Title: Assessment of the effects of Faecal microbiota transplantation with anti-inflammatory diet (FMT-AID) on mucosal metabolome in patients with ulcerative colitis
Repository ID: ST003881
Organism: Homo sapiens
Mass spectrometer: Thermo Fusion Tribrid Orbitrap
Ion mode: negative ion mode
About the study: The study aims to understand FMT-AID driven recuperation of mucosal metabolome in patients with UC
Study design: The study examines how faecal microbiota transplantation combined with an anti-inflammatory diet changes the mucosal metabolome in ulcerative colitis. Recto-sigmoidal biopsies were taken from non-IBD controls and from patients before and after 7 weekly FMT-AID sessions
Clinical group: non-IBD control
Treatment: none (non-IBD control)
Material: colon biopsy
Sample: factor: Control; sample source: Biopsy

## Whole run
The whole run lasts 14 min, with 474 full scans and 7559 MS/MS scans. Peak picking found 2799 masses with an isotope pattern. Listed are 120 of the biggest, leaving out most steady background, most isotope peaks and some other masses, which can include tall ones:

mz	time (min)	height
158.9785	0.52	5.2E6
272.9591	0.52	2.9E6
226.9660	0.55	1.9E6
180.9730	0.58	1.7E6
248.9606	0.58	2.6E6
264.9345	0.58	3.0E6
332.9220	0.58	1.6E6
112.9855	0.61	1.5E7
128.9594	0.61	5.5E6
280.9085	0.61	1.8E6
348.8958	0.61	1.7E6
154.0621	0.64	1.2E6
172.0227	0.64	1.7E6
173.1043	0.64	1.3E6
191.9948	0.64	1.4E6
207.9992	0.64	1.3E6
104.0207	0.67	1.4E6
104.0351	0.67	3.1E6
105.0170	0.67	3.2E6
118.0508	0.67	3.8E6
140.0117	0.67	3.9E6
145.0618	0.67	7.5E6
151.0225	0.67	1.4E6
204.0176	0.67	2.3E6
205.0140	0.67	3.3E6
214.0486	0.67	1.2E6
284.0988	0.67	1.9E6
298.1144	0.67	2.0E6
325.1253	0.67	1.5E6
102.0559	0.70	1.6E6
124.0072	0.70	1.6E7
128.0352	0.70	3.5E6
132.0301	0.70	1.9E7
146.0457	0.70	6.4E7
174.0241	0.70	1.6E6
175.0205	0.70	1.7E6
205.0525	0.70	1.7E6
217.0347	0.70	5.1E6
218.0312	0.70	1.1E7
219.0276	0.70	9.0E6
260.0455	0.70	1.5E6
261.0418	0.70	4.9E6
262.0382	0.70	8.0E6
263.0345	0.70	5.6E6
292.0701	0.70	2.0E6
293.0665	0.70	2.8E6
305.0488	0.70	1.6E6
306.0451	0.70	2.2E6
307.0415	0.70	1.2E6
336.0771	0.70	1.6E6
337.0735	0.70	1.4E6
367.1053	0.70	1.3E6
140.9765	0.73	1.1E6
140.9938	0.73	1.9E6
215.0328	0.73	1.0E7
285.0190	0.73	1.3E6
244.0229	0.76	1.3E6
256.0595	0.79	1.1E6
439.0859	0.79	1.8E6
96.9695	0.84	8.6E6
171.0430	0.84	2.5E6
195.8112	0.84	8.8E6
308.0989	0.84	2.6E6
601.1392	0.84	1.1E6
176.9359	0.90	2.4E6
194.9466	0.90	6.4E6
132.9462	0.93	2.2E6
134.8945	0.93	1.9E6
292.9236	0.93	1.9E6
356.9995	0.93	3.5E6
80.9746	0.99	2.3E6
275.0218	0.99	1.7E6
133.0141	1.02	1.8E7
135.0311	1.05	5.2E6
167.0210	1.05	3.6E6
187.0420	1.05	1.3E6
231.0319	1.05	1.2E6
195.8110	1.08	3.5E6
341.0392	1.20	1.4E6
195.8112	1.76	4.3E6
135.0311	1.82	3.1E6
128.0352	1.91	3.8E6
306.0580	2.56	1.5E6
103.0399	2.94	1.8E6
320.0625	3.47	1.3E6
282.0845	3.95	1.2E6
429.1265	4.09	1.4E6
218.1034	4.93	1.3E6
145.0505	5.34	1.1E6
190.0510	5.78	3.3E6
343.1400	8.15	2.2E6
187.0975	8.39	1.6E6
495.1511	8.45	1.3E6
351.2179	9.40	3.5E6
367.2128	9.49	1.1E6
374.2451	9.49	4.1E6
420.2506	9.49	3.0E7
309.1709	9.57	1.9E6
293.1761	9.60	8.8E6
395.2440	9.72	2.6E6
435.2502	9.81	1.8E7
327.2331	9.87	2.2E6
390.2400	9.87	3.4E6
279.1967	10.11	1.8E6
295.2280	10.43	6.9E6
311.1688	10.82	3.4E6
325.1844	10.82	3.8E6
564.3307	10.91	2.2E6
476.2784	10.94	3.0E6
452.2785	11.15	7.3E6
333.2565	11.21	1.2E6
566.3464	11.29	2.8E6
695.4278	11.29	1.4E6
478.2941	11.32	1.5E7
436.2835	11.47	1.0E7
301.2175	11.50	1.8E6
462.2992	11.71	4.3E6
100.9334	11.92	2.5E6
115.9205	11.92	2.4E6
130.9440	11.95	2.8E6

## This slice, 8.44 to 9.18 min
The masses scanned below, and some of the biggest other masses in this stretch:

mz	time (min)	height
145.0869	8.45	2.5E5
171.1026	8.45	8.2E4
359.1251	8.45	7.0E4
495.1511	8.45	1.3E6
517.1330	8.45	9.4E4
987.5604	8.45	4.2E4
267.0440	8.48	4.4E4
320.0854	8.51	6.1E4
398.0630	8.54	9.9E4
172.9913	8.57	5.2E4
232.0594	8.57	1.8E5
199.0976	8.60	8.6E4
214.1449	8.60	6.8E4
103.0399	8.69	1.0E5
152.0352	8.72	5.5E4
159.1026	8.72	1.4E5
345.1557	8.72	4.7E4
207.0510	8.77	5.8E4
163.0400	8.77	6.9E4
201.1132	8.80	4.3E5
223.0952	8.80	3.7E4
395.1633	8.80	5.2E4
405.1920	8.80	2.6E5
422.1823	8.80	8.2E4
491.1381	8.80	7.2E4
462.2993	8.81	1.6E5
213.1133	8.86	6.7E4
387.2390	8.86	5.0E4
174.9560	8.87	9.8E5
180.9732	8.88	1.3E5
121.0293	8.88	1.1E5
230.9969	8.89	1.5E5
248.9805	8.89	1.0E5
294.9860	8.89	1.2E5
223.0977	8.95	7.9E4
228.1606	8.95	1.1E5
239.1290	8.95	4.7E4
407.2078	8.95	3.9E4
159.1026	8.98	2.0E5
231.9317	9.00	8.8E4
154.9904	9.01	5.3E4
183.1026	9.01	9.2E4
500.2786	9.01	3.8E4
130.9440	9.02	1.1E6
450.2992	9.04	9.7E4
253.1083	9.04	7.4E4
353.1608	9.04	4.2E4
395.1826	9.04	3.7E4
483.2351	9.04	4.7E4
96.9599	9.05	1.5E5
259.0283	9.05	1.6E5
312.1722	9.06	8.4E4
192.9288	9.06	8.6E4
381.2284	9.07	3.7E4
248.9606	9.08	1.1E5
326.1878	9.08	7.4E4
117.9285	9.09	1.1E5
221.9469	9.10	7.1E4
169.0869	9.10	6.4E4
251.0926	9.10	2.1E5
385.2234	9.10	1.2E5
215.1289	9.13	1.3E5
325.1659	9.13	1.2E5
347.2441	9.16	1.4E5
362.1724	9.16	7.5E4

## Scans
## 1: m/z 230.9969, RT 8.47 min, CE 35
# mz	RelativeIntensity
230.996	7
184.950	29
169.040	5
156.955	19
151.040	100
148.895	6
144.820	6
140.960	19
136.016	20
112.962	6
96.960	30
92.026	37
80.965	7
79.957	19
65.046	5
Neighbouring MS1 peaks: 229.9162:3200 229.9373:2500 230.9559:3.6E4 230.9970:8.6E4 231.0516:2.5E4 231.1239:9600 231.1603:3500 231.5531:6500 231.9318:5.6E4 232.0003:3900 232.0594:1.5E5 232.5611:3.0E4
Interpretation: Likely formula C8H8O6S ([M-H]-, ion C8H7O6S-).
Ranked candidates for C8H8O6S [M-H]-: methyl-4-hydroxybenzoate O-sulfate, COC(=O)c1ccc(OS(=O)(=O)O)cc1 (0.27); Vanillin-4-sulfate, COc1cc(C=O)ccc1OS(=O)(=O)O (0.04); COC(=O)c1cccc(OS(=O)(=O)O)c1 (in silico) (0.04); not listed (0.65)
Fragment ions: 80.965: HO3S-; 92.026: C6H4O-•; 96.960: HO4S-; 136.016: C7H4O3-•; 151.040: C8H7O3- loss of SO3; 230.996: precursor

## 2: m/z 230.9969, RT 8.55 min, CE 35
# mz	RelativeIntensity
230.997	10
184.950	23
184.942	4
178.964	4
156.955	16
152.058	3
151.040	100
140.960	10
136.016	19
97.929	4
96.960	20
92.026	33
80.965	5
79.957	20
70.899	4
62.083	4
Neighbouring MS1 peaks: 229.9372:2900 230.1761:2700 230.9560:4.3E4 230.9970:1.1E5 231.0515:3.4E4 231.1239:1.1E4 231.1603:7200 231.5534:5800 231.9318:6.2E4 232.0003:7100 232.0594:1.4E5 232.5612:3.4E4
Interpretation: Likely formula C8H8O6S ([M-H]-, ion C8H7O6S-).
Ranked candidates for C8H8O6S [M-H]-: methyl-4-hydroxybenzoate O-sulfate, COC(=O)c1ccc(OS(=O)(=O)O)cc1 (0.27); Vanillin-4-sulfate, COc1cc(C=O)ccc1OS(=O)(=O)O (0.04); COC(=O)c1cccc(OS(=O)(=O)O)c1 (in silico) (0.04); not listed (0.65)
Fragment ions: 80.965: HO3S-; 92.026: C6H4O-•; 96.960: HO4S-; 136.016: C7H4O3-•; 151.040: C8H7O3- loss of SO3; 230.997: precursor

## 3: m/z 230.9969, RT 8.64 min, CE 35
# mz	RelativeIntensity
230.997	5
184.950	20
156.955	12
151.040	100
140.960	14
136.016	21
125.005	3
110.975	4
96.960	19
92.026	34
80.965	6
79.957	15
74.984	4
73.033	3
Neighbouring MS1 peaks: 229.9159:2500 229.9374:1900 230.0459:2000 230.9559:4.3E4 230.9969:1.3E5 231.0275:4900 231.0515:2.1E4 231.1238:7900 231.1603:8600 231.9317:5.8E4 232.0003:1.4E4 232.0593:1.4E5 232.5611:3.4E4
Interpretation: Likely formula C8H8O6S ([M-H]-, ion C8H7O6S-).
Ranked candidates for C8H8O6S [M-H]-: methyl-4-hydroxybenzoate O-sulfate, COC(=O)c1ccc(OS(=O)(=O)O)cc1 (0.27); Vanillin-4-sulfate, COc1cc(C=O)ccc1OS(=O)(=O)O (0.04); COC(=O)c1cccc(OS(=O)(=O)O)c1 (in silico) (0.04); not listed (0.65)
Fragment ions: 80.965: HO3S-; 92.026: C6H4O-•; 96.960: HO4S-; 136.016: C7H4O3-•; 151.040: C8H7O3- loss of SO3; 230.997: precursor

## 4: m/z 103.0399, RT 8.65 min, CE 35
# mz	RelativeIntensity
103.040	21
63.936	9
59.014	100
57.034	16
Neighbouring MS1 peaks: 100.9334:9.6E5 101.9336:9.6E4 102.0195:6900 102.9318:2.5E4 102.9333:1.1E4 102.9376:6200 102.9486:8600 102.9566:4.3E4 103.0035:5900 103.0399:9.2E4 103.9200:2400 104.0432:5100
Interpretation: The ion is C4H7O3-.
Fragment ions: 57.034: C3H5O- loss of CH2O2; 59.014: C2H3O2- loss of C2H4O; 103.040: precursor

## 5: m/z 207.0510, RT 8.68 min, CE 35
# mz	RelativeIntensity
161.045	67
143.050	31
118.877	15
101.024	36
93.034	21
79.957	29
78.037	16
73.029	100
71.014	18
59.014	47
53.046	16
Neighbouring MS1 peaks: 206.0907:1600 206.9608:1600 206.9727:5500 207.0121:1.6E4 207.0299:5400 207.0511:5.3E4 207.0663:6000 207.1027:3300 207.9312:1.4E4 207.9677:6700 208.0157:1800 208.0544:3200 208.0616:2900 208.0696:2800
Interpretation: The ion is C7H11O7-.
Fragment ions: 59.014: C2H3O2-; 71.014: C3H3O2-; 73.029: C3H5O2-; 93.034: C6H5O-; 101.024: C4H5O3-; 161.045: C6H9O5- loss of CH2O2

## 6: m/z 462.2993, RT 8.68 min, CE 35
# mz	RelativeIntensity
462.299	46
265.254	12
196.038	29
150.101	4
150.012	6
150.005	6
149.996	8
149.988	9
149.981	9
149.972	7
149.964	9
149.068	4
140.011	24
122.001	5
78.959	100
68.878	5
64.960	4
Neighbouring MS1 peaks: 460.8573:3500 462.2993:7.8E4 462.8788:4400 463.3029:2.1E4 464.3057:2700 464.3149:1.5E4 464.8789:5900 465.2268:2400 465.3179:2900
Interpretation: The ion is C23H45NO6P-. Likely class: Glycerophospholipids.
Fragment ions: 78.959: O3P-; 122.001: C2H5NO3P-; 140.011: C2H7NO4P-; 149.996: C3H5NO4P-; 196.038: C5H11NO5P-; 265.254: C18H33O-; 462.299: precursor

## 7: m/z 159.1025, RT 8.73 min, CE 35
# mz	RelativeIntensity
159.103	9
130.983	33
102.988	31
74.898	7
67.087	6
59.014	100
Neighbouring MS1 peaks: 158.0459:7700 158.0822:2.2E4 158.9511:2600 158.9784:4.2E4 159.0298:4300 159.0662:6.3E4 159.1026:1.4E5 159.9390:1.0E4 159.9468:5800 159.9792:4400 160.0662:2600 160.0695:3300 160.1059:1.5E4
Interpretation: The ion is C8H15O3-.
Fragment ions: 59.014: C2H3O2-; 159.103: precursor

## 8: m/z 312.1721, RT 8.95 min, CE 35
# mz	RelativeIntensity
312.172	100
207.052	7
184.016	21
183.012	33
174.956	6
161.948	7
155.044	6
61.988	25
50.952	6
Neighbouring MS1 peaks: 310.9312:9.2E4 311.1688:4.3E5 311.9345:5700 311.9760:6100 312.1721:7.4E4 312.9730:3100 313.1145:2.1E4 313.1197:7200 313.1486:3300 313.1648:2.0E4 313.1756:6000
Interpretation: The ion is C17H27O3S-. The selected precursor is its M+1 isotope peak.

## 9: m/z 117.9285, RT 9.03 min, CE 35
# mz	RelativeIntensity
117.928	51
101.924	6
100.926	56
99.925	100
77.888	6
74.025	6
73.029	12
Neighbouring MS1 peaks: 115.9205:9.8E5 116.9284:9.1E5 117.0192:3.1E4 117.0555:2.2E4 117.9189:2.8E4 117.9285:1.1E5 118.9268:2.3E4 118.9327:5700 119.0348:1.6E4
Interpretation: Likely inorganic or metal-containing ion.

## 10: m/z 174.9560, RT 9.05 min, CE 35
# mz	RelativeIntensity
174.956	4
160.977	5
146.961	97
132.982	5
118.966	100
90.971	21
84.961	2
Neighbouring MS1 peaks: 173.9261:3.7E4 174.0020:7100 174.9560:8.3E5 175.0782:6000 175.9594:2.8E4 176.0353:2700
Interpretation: Likely calcium adduct ion: CaC3H3O6-.

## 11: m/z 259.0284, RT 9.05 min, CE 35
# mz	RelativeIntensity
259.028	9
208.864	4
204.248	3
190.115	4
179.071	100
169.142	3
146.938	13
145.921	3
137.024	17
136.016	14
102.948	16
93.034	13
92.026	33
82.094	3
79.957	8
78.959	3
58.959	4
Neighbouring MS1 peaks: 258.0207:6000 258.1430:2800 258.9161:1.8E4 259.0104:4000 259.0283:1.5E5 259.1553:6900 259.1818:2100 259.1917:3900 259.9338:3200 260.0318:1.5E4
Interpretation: [M-H]- of C10H12O6S, probably propyl 4-hydroxybenzoate sulfate, CCCOC(=O)c1ccc(OS(=O)(=O)O)cc1. Likely class: Benzene and substituted derivatives.
Ranked candidates for C10H12O6S [M-H]-: propyl 4-hydroxybenzoate sulfate, CCCOC(=O)c1ccc(OS(=O)(=O)O)cc1 (0.76); not listed (0.24)
Fragment ions: 92.026: C6H4O-•; 93.034: C6H5O-; 136.016: C7H4O3-•; 137.024: C7H5O3-; 179.071: C10H11O3- (piece *Oc1ccc(C(=O)OCCC)cc1); 259.028: precursor

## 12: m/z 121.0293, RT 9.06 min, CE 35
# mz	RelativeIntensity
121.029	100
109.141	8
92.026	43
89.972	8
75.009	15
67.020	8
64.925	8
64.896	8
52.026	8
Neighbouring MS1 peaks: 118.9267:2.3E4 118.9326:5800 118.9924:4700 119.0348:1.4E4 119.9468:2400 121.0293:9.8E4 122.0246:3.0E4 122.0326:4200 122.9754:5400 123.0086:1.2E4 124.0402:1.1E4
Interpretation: The ion is C7H5O2-. This scan alone may not settle the call.

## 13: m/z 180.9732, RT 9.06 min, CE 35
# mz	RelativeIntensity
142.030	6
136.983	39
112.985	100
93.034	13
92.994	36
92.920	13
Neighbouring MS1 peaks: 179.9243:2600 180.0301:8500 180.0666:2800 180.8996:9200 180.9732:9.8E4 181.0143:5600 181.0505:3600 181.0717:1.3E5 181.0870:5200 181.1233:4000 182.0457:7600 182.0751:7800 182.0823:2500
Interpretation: [M-H+HCOONa]- of C2HF3O2; best candidate, uncertain: Trifluoroacetic acid, O=C(O)C(F)(F)F. Another ion of the same compound would help confirm this. The spectrum may be mixed.
Fragment ions: 112.985: C2F3O2- loss of CHNaO2; 136.983: C2HF3NaO2- loss of CO2

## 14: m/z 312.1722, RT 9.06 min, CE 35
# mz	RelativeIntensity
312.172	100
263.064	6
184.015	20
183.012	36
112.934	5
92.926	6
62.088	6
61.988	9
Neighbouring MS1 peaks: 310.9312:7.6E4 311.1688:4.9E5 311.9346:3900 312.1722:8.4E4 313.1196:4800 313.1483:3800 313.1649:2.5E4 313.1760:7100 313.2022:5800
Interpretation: The ion is C17H27O3S-. The selected precursor is its M+1 isotope peak.

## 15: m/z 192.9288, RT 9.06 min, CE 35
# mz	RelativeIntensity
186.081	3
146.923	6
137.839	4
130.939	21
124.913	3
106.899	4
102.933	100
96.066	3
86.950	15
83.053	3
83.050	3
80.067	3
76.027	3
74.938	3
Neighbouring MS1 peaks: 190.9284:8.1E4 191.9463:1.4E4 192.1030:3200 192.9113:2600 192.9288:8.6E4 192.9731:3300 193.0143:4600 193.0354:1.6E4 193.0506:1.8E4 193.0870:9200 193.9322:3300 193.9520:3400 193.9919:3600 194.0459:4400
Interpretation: Likely inorganic or metal-containing ion.

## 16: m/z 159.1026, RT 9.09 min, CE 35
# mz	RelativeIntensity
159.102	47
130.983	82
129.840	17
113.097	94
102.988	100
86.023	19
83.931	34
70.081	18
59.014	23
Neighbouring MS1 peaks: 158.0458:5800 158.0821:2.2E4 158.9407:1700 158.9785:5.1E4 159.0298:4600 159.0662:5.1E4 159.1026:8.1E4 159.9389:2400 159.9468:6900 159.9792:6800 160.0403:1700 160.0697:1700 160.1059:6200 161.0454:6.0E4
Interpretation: Tentative composition C8H15O3-. This scan alone may not settle the call. Much of the strong signal is not assigned to this ion. The spectrum may be mixed.

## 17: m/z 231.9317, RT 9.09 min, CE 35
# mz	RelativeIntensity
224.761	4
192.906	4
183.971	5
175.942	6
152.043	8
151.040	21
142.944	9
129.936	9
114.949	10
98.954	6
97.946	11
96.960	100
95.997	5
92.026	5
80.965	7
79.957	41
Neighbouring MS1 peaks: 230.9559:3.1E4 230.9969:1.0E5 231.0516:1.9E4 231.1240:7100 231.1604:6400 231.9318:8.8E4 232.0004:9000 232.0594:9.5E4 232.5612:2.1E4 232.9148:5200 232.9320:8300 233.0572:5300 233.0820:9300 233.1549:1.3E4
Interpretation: Likely inorganic or metal-containing ion. The spectrum may be mixed.

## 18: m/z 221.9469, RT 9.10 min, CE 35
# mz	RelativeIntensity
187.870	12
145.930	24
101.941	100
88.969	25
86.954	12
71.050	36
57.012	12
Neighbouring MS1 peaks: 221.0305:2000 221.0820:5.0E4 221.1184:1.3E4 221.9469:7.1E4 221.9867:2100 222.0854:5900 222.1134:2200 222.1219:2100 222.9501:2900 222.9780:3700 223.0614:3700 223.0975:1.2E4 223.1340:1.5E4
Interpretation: Likely inorganic or metal-containing ion.

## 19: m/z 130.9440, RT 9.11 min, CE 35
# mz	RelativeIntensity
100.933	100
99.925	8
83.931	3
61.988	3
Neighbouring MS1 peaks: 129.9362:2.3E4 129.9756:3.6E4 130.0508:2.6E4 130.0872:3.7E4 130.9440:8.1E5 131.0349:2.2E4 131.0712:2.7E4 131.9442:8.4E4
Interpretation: Likely inorganic or metal-containing ion.

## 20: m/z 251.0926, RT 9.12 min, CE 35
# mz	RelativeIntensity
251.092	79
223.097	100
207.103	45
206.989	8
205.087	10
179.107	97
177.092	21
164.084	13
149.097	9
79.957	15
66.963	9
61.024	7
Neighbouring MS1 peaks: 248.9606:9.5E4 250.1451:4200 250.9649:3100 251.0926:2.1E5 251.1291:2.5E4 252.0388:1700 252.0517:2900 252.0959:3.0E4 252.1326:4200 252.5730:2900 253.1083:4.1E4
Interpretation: The ion is C13H15O5-.
Fragment ions: 149.097: C10H13O-; 164.084: C10H12O2-•; 177.092: C11H13O2- loss of C2H2O3; 179.107: C11H15O2- loss of C2O3; 205.087: C12H13O3- loss of CH2O2; 207.103: C12H15O3- loss of CO2; 223.097: C12H15O4- loss of CO; 251.092: precursor

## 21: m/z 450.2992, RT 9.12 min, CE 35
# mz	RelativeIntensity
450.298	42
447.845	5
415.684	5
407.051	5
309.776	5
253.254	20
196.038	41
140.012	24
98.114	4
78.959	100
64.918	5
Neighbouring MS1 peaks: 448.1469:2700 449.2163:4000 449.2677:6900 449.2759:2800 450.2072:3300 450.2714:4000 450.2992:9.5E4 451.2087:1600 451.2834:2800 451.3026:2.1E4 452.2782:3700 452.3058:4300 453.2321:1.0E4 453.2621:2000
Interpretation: The ion is C22H45NO6P-. Likely class: Glycerophospholipids.
Fragment ions: 78.959: O3P-; 140.012: C2H7NO4P-; 196.038: C5H11NO5P-; 253.254: C17H33O-; 450.298: precursor

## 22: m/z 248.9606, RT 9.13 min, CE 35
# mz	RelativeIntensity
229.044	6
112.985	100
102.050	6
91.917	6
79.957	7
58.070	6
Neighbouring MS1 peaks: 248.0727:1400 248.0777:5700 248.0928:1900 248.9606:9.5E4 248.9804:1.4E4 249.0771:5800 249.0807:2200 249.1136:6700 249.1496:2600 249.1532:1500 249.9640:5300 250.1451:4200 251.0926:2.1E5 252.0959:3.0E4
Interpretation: Likely inorganic or metal-containing ion.

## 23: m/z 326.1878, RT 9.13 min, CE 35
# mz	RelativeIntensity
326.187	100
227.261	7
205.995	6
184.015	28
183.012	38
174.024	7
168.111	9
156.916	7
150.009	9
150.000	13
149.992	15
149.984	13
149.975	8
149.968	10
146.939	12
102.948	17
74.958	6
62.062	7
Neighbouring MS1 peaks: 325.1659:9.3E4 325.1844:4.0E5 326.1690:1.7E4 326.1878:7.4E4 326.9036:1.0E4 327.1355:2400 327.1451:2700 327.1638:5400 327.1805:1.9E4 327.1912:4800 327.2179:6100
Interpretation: The ion is C18H29O3S-. The selected precursor is its M+1 isotope peak.

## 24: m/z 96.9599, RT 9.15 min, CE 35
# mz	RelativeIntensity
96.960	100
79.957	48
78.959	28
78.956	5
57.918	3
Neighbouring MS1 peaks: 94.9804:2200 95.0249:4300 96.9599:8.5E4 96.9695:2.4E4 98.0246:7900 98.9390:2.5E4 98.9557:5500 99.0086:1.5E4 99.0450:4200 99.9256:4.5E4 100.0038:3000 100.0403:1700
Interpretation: The ion is HO4S-. Possibly formed in the source.

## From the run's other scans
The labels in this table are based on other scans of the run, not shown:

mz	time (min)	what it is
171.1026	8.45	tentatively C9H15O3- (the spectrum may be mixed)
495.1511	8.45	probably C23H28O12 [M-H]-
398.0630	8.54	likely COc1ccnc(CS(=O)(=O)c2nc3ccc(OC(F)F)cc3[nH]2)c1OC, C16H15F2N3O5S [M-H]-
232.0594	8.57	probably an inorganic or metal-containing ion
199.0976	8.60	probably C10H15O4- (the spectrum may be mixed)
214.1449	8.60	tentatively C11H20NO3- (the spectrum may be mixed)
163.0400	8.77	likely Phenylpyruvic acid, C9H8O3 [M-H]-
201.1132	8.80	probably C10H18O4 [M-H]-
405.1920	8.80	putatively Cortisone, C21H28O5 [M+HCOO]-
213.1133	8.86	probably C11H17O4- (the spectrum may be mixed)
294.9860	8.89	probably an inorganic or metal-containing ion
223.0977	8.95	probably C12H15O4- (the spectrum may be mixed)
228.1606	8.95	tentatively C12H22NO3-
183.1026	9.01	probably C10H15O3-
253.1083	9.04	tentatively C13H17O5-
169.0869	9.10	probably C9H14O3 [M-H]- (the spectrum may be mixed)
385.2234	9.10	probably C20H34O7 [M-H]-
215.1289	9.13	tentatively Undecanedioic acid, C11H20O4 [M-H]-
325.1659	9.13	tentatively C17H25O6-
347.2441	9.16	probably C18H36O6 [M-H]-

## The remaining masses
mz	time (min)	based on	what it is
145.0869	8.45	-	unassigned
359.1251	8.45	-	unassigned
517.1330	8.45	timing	probably [M+Na-2H]- of the molecule that gives 495.1511 (C23H28O12)
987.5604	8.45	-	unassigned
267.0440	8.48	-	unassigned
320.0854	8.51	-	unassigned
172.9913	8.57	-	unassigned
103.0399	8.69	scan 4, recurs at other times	C4H7O3- (perhaps background, or a peak's tail)
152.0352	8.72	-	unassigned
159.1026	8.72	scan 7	C8H15O3-
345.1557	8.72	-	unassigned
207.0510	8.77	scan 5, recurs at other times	C7H11O7- (perhaps background, or a peak's tail)
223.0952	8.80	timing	probably [M+Na-2H]- of the molecule that gives 201.1132 (C10H18O4)
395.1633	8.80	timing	probably [M+Cl]- of the molecule that gives 405.1920 (putatively Cortisone)
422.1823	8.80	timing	probably [M+NO3]- of the molecule that gives 405.1920 (putatively Cortisone)
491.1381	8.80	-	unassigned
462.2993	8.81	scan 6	C23H45NO6P-
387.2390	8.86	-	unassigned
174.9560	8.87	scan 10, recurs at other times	probably a calcium adduct ion (perhaps background, or a peak's tail)
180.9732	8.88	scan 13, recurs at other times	tentatively Trifluoroacetic acid, C2HF3O2 [M-H+HCOONa]- (the spectrum may be mixed), usually a lab contaminant (perhaps background, or a peak's tail)
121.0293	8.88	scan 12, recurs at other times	probably C7H5O2- (perhaps background, or a peak's tail)
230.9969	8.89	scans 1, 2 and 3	probably C8H8O6S [M-H]-
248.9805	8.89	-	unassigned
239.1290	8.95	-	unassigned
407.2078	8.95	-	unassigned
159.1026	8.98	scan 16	tentatively C8H15O3- (the spectrum may be mixed)
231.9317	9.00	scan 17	probably an inorganic or metal-containing ion
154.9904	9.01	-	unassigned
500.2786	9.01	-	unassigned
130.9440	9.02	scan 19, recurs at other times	probably an inorganic or metal-containing ion (perhaps background, or a peak's tail)
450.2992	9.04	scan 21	C22H45NO6P-
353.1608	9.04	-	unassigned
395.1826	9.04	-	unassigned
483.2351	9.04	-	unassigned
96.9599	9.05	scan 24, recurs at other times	probably HO4S- (perhaps background, or a peak's tail)
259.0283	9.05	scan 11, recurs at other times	likely propyl 4-hydroxybenzoate sulfate, C10H12O6S [M-H]- (perhaps background, or a peak's tail)
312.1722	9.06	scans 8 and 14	perhaps an isotope peak of C17H27O3S-
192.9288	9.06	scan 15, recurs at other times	probably an inorganic or metal-containing ion (perhaps background, or a peak's tail)
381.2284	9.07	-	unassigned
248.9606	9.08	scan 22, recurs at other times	probably an inorganic or metal-containing ion (perhaps background, or a peak's tail)
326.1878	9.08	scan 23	perhaps an isotope peak of C18H29O3S-
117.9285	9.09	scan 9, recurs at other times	probably an inorganic or metal-containing ion (perhaps background, or a peak's tail)
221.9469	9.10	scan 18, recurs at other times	probably an inorganic or metal-containing ion (perhaps background, or a peak's tail)
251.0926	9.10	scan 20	C13H15O5-
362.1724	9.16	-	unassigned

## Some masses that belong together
- At 8.45 min, 2 masses probably come from one molecule, C23H28O12: 495.1511 [M-H]- and 517.1330 [M+Na-2H]-.
- At 8.80 min, 3 masses probably come from one molecule, putatively Cortisone (C21H28O5): 405.1920 [M+HCOO]-, 395.1633 [M+Cl]- and 422.1823 [M+NO3]-.
- At 8.80 min, 2 masses probably come from one molecule, C10H18O4: 201.1132 [M-H]- and 223.0952 [M+Na-2H]-.